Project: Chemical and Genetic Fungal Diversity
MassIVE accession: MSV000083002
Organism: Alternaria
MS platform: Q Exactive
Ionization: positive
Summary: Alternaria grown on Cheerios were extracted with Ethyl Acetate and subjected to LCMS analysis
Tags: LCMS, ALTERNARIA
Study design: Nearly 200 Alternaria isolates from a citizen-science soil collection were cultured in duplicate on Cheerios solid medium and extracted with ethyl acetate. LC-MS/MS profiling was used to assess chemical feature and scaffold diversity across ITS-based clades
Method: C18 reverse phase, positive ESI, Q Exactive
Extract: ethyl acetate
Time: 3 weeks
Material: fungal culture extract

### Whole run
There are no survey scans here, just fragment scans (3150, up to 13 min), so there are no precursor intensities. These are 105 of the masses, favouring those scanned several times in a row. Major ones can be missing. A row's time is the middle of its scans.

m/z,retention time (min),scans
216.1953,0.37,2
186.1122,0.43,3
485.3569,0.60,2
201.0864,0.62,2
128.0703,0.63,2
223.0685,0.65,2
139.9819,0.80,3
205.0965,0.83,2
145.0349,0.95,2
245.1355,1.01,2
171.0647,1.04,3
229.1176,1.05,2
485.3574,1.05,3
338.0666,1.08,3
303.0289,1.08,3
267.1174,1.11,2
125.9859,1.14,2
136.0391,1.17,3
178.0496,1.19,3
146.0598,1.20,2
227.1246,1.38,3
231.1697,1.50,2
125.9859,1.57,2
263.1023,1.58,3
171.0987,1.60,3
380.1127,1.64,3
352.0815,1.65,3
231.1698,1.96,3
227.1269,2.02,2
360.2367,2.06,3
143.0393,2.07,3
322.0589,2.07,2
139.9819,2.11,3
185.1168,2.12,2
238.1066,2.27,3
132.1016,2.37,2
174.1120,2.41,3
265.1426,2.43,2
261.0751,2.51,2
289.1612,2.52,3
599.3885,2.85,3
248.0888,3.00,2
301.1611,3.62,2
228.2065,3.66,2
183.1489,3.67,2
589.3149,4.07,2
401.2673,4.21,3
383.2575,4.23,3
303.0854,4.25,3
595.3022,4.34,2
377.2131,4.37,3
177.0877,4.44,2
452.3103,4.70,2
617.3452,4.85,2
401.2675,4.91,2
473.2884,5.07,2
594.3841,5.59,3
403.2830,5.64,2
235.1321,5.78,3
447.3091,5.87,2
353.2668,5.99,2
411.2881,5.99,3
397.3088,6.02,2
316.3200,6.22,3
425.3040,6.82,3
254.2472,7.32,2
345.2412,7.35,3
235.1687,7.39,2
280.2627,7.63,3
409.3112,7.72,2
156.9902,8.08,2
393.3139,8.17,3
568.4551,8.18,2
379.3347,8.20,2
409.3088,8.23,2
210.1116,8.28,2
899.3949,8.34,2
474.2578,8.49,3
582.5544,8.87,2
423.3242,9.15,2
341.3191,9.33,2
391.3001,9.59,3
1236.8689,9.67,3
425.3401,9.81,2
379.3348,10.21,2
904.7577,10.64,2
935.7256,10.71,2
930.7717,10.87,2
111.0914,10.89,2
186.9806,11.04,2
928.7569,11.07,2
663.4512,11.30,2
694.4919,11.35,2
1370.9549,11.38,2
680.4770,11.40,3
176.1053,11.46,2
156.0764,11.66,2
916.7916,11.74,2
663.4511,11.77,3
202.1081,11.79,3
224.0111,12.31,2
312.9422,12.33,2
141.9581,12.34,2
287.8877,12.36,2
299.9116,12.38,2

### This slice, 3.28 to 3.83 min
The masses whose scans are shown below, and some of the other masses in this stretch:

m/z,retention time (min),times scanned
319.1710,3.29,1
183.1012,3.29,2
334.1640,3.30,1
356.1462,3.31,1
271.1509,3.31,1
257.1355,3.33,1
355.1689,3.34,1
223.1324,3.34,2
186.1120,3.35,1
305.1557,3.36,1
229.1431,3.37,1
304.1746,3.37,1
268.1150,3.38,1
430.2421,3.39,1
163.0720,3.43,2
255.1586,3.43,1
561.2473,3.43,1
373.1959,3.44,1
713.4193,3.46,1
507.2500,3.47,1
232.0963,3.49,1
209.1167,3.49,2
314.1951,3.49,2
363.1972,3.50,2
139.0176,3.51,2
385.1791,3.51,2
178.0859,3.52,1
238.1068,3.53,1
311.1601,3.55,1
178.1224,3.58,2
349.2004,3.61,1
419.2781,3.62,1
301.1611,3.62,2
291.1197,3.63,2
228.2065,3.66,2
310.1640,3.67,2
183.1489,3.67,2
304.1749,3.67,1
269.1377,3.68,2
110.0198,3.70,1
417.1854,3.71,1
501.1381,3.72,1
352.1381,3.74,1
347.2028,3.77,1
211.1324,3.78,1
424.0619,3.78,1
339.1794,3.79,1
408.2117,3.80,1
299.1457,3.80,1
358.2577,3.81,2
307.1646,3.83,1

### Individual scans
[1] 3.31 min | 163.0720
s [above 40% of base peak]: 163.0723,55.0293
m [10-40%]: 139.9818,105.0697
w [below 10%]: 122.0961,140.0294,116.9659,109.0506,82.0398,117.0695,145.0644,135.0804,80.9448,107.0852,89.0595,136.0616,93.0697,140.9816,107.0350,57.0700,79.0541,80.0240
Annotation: Low-mass fragments fit 109.0506 C4H5N4+, 82.0398 C3H4N3+, 55.0293 C2H3N2+. No formula scored well. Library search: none.

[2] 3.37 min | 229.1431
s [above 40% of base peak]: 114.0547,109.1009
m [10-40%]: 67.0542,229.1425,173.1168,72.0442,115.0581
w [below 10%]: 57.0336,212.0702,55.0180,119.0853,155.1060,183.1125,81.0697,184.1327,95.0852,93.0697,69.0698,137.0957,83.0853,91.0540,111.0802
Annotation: Likely formula C12H20O4 ([M+H]+, ion C12H21O4+). This scan alone may not settle the call. Estimated probability 0.74.
Assigned peaks:
- 55.0180 C3H3O+ loss of C9H18O3
- 57.0336 C3H5O+ loss of C9H16O3
- 67.0542 C5H7+ loss of C7H14O4
- 69.0698 C5H9+ loss of C7H12O4
- 81.0697 C6H9+ loss of C6H12O4
- 83.0853 C6H11+ loss of C6H10O4
- 93.0697 C7H9+ loss of C5H12O4
- 95.0852 C7H11+ loss of C5H10O4
- 109.1009 C8H13+ loss of C4H8O4
- 119.0853 C9H11+
- 137.0957 C9H13O+ loss of C3H8O3
- 155.1060 C9H15O2+ loss of C3H6O2
- 173.1168 C9H17O3+ loss of C3H4O
- 229.1425 C12H21O4+ (precursor)

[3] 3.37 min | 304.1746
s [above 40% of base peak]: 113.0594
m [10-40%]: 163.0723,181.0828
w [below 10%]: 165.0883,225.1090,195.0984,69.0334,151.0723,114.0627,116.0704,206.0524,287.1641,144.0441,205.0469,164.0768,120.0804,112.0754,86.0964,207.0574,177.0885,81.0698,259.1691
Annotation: [M+NH4]+ of C14H22O6; best candidate, uncertain: C=C(C)C(=O)OCCOCCOCCOC(=O)C(=C)C. Estimated probability 0.59.
Assigned peaks:
- 69.0334 C4H5O+
- 113.0594 C6H9O2+ loss of C8H17NO4
Candidates for C14H22O6 [M+NH4]+, with the chance of each:
- 0.59 C=C(C)C(=O)OCCOCCOCCOC(=O)C(=C)C
- 0.03 C=C(C)C(=O)OCCOC(C)OCCOC(=O)C(=C)C
- 0.38 something else

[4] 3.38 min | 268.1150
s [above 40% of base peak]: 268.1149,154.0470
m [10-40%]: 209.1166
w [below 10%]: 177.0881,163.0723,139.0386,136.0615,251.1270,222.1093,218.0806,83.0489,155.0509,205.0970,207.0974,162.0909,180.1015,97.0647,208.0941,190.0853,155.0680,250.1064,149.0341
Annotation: Candidate ion formulas, none certain: C11H17F3NO3+ 0.17. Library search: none.

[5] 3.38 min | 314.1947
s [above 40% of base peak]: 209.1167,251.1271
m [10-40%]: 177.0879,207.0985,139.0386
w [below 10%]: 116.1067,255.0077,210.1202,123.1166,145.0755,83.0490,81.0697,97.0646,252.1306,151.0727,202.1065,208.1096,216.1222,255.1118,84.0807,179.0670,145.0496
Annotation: Likely formula C16H24O5 ([M+NH4]+, ion C16H28NO5+). Estimated probability 0.82.
Assigned peaks:
- 81.0697 C6H9+
- 83.0490 C5H7O+
- 97.0646 C6H9O+
- 123.1166 C9H15+ loss of C7H13NO5
- 139.0386 C7H7O3+ loss of C9H21NO2
- 209.1167 C12H17O3+ loss of C4H11NO2
- 251.1271 C14H19O4+

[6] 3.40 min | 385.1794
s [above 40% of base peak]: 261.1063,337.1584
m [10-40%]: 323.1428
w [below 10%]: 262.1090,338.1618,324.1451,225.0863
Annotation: Ion formula probably C13H26N6NaO6+. Estimated probability 0.67.
Assigned peaks:
- 261.1063 C8H15N5O5+•
- 323.1428 C11H20N6NaO4+ loss of C2H6O2
- 337.1584 C12H22N6NaO4+ loss of CH4O2
Candidates for C13H26N6O6 [M+Na]+, with the chance of each:
- 0.32 COCN(COC)c1nc(N(CO)CO)nc(N(COC)COC)n1
- 0.12 COCN(CO)c1nc(N(CO)COC)nc(N(COC)COC)n1
- 0.56 something else

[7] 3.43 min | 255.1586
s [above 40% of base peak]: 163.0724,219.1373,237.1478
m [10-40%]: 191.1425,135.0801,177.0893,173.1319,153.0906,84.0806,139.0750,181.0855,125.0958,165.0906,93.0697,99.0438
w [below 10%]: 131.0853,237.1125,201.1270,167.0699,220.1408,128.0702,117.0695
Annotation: Losses from the precursor: H2O to 237.1478, 2 H2O to 219.1373, CH2O2 + H2O to 191.1425. Low-mass fragments fit 167.0699 C9H11O3+, 135.0801 C9H11O+, 125.0958 C8H13O+, 99.0438 C5H7O2+, 93.0697 C7H9+, 84.0806 C5H10N+. No formula scored well. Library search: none.

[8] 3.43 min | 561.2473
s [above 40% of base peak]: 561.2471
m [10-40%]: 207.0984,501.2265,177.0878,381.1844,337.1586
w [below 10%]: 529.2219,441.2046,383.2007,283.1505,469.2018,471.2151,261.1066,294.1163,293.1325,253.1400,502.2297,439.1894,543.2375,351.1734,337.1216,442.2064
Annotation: Ion formula probably C20H38N6NaO11+. This ion alone may not settle the call. Estimated probability 0.88.
Assigned peaks:
- 294.1163 C10H17N5NaO4+
- 381.1844 C14H26N6NaO5+ loss of C6H12O6
- 471.2151 C17H32N6NaO8+ loss of C3H6O3
- 501.2265 C18H34N6NaO9+ loss of C2H4O2
- 529.2219 C19H34N6NaO10+ loss of CH4O
- 543.2375 C20H36N6NaO10+ loss of H2O
- 561.2471 C20H38N6NaO11+ (precursor)

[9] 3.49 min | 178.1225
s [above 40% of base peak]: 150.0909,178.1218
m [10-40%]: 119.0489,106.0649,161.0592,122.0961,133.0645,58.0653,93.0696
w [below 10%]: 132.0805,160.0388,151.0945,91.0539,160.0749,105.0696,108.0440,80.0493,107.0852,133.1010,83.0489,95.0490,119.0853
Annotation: Likely formula C11H15NO ([M+H]+, ion C11H16NO+). This scan alone may not settle the call. Estimated probability 0.76.
Assigned peaks:
- 58.0653 C3H8N+ loss of C8H8O
- 80.0493 C5H6N+ loss of C6H10O
- 83.0489 C5H7O+ loss of C6H9N
- 91.0539 C7H7+ loss of C4H9NO
- 93.0696 C7H9+ loss of C4H7NO
- 95.0490 C6H7O+ loss of C5H9N
- 105.0696 C8H9+ loss of C3H7NO
- 106.0649 C7H8N+ loss of C4H8O
- 107.0852 C8H11+ loss of C3H5NO
- 108.0440 C6H6NO+ loss of C5H10
- 119.0489 C8H7O+ loss of C3H9N
- 119.0853 C9H11+ loss of C2H5NO
- 122.0961 C8H12N+ loss of C3H4O
- 132.0805 C9H10N+ loss of C2H6O
- 133.0645 C9H9O+ loss of C2H7N
- 133.1010 C10H13+ loss of CH3NO
- 150.0909 C9H12NO+ loss of C2H4
- 178.1218 C11H16NO+ (precursor)

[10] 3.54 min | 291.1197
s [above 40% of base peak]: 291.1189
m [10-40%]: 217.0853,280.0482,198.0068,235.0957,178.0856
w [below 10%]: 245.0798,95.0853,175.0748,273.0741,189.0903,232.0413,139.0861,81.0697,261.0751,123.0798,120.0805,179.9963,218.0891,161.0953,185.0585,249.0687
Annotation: Low-mass fragments fit 161.0953 C11H13O+, 139.0861 C7H11N2O+, 123.0798 C8H11O+, 120.0805 C8H10N+, 95.0853 C7H11+, 81.0697 C6H9+. No formula scored well. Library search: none.

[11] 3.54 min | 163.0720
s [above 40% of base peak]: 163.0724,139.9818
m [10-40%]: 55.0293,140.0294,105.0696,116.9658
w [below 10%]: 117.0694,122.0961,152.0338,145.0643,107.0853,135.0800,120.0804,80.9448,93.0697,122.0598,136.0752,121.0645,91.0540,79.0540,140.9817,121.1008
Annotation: Low-mass fragments fit 122.0598 C7H8NO+, 121.0645 C8H9O+, 107.0853 C8H11+, 93.0697 C7H9+, 91.0540 C7H7+, 79.0540 C6H7+, 55.0293 C2H3N2+. No formula scored well. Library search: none.

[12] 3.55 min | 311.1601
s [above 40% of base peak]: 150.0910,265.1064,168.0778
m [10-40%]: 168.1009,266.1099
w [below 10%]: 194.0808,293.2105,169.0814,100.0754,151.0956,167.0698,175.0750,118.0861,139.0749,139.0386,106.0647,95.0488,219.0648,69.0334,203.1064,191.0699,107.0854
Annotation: Low-mass fragments fit 150.0910 C9H12NO+, 100.0754 C5H10NO+. No formula scored well. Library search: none.

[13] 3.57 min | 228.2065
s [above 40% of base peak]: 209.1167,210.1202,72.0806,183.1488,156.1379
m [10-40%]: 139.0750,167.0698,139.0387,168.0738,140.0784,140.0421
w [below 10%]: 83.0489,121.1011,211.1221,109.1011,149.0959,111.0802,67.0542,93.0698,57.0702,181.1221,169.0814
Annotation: Composition C12H26N3O+; not identified further. This scan alone may not settle the call. Much of the strong signal is not assigned to this ion.

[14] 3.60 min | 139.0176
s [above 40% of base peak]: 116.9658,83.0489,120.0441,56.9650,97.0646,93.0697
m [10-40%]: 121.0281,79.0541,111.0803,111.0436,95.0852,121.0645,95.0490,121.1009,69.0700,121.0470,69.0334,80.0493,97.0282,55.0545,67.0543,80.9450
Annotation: Low-mass fragments fit 55.0545 C4H7+. No formula scored well. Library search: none.

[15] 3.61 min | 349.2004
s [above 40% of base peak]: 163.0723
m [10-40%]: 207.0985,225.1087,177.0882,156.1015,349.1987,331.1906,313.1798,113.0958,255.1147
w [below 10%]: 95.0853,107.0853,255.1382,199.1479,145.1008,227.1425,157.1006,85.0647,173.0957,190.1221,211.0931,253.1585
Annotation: Likely formula C20H28O5 ([M+H]+, ion C20H29O5+). Much of the strong signal is not assigned to this ion.

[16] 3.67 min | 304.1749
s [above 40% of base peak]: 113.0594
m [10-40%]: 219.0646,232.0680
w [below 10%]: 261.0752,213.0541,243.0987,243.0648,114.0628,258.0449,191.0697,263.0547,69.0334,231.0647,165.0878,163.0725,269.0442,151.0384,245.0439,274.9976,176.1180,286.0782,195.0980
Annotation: [M+NH4]+ of C14H22O6; best candidate, uncertain: C=C(C)C(=O)OCCOCCOCCOC(=O)C(=C)C. Estimated probability 0.63.
Assigned peaks:
- 113.0594 C6H9O2+ loss of C8H17NO4
Candidates for C14H22O6 [M+NH4]+, with the chance of each:
- 0.63 C=C(C)C(=O)OCCOCCOCCOC(=O)C(=C)C
- 0.03 CC=CC(=O)OCCOCCOCCOC(=O)C=CC
- 0.34 something else

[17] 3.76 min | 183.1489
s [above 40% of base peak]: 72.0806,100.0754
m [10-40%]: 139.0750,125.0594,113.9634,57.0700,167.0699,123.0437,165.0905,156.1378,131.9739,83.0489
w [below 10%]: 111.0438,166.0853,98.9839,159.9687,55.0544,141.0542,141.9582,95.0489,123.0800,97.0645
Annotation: Ion formula probably C10H19N2O+. This ion alone may not settle the call. Estimated probability 0.51.
Assigned peaks:
- 55.0544 C4H7+ loss of C6H12N2O
- 57.0700 C4H9+ loss of C6H10N2O
- 72.0806 C4H10N+ loss of C6H9NO
- 83.0489 C5H7O+ loss of C5H12N2
- 95.0489 C6H7O+ loss of C4H12N2
- 97.0645 C6H9O+ loss of C4H10N2
- 100.0754 C5H10NO+ loss of C5H9N
- 123.0800 C8H11O+ loss of C2H8N2
- 156.1378 C9H18NO+ loss of HCN

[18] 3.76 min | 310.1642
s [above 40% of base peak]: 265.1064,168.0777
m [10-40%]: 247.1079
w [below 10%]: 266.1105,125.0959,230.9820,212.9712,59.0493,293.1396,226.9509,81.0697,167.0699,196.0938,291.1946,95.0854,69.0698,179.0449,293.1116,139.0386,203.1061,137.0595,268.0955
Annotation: Likely formula C16H20O5 ([M+NH4]+, ion C16H24NO5+). Estimated probability 0.82.
Assigned peaks:
- 59.0493 C3H7O+
- 81.0697 C6H9+
- 125.0959 C8H13O+ loss of C8H11NO4
- 167.0699 C9H11O3+ loss of C7H13NO2
- 168.0777 C9H12O3+•
- 265.1064 C14H17O5+ loss of C2H7N

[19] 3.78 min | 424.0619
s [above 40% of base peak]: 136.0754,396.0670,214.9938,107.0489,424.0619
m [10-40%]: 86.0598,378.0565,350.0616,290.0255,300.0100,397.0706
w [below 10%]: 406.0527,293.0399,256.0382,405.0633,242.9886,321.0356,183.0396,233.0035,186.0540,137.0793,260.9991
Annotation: Likely formula C17H17N3O6S2 ([M+H]+, ion C17H18N3O6S2+). Estimated probability 0.90.
Assigned peaks:
- 86.0598 C4H8NO+
- 107.0489 C7H7O+
- 136.0754 C8H10NO+
- 183.0396 C7H7N2O4+
- 256.0382 C9H10N3O4S+ loss of C8H8O2S
- 290.0255 C9H12N3O4S2+ loss of C8H6O2
- 293.0399 C13H13N2O2S2+ loss of C4H5NO4
- 300.0100 C10H10N3O4S2+ loss of C7H8O2
- 321.0356 C14H13N2O3S2+ loss of C3H5NO3
- 350.0616 C15H16N3O3S2+ loss of C2H2O3
- 378.0565 C16H16N3O4S2+ loss of CH2O2
- 396.0670 C16H18N3O5S2+ loss of CO
- 406.0527 C17H16N3O5S2+ loss of H2O
- 424.0619 C17H18N3O6S2+ (precursor)

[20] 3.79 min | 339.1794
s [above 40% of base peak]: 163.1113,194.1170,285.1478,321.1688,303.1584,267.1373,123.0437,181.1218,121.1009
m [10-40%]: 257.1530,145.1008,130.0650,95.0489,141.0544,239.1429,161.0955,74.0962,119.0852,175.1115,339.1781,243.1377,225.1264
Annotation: Likely formula C18H26O6 ([M+H]+, ion C18H27O6+). Estimated probability 0.93.
Assigned peaks:
- 95.0489 C6H7O+
- 119.0852 C9H11+
- 121.1009 C9H13+
- 123.0437 C7H7O2+
- 141.0544 C7H9O3+ loss of C11H18O3
- 145.1008 C11H13+ loss of C7H14O6
- 161.0955 C11H13O+ loss of C7H14O5
- 163.1113 C11H15O+ loss of C7H12O5
- 175.1115 C12H15O+ loss of C6H12O5
- 181.1218 C11H17O2+ loss of C7H10O4
- 225.1264 C16H17O+
- 239.1429 C17H19O+
- 243.1377 C16H19O2+
- 257.1530 C17H21O2+
- 267.1373 C18H19O2+
- 285.1478 C18H21O3+ loss of 3 H2O
- 303.1584 C18H23O4+ loss of 2 H2O
- 321.1688 C18H25O5+ loss of H2O
- 339.1781 C18H27O6+ (precursor)

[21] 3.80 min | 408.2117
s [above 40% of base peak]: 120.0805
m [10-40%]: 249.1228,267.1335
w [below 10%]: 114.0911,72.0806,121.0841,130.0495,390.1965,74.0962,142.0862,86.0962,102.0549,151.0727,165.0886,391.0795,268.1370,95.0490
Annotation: Likely formula C20H29N3O6 ([M+H]+, ion C20H30N3O6+). Estimated probability 0.99.
Assigned peaks:
- 72.0806 C4H10N+
- 114.0911 C6H12NO+
- 120.0805 C8H10N+
- 249.1228 C13H17N2O3+ loss of C7H13NO3
- 267.1335 C13H19N2O4+ loss of C7H11NO2
Candidates for C20H29N3O6 [M+H]+, with the chance of each:
- 0.15 CC(=O)NC(C(=O)NC(Cc1ccccc1)C(=O)NC(C(=O)O)C(C)O)C(C)C (in silico)
- 0.85 something else

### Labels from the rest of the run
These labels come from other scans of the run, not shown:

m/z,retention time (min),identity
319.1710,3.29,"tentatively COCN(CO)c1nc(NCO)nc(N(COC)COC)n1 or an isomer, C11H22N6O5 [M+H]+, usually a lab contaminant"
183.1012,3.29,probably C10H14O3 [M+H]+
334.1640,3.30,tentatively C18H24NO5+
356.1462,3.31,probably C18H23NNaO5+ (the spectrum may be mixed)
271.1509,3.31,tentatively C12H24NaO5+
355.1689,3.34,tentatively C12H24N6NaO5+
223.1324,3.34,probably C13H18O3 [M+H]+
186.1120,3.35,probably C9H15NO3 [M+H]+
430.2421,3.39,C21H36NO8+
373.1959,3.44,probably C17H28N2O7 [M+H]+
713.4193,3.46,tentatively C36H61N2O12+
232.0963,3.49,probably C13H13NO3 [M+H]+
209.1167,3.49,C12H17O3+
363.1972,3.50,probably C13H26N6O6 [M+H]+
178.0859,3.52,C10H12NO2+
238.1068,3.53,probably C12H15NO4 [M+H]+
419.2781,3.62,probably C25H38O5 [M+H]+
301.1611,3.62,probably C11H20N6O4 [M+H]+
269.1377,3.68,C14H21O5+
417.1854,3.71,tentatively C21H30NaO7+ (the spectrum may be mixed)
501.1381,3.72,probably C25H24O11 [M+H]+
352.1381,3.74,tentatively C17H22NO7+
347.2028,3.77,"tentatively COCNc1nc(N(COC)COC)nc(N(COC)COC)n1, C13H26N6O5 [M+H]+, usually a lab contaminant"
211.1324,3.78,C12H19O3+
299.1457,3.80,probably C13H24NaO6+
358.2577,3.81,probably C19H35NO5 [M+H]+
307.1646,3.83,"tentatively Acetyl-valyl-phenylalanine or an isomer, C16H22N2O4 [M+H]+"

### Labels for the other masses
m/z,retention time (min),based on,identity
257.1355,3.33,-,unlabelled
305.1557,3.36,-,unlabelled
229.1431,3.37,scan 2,probably C12H20O4 [M+H]+
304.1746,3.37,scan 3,"tentatively C=C(C)C(=O)OCCOCCOCCOC(=O)C(=C)C, C14H22O6 [M+NH4]+, usually a lab contaminant"
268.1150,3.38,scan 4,unlabelled
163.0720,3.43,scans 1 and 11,unlabelled
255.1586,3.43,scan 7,unlabelled
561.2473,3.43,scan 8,tentatively C20H38N6NaO11+
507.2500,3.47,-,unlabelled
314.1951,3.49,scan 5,probably C16H24O5 [M+NH4]+
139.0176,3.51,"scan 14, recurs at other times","unlabelled (perhaps background, or a peak's tail)"
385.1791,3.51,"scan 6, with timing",probably [M+Na]+ of the molecule that gives 363.1972 (C13H26N6O6)
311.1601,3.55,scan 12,unlabelled
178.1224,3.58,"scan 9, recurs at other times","probably C11H15NO [M+H]+ (perhaps background, or a peak's tail)"
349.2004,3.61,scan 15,probably C20H28O5 [M+H]+ (the spectrum may be mixed)
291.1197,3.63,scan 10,unlabelled
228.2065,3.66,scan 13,probably C12H26N3O+ (the spectrum may be mixed)
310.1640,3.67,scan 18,probably C16H20O5 [M+NH4]+
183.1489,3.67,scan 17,tentatively C10H19N2O+
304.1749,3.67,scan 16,"tentatively C=C(C)C(=O)OCCOCCOCCOC(=O)C(=C)C, C14H22O6 [M+NH4]+, usually a lab contaminant"
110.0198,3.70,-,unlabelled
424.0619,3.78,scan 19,probably C17H17N3O6S2 [M+H]+
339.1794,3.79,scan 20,probably C18H26O6 [M+H]+
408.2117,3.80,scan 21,probably C20H29N3O6 [M+H]+

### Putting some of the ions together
- At 3.50 min, 2 masses probably come from one molecule, C13H26N6O6: 363.1972 [M+H]+ and 385.1791 [M+Na]+.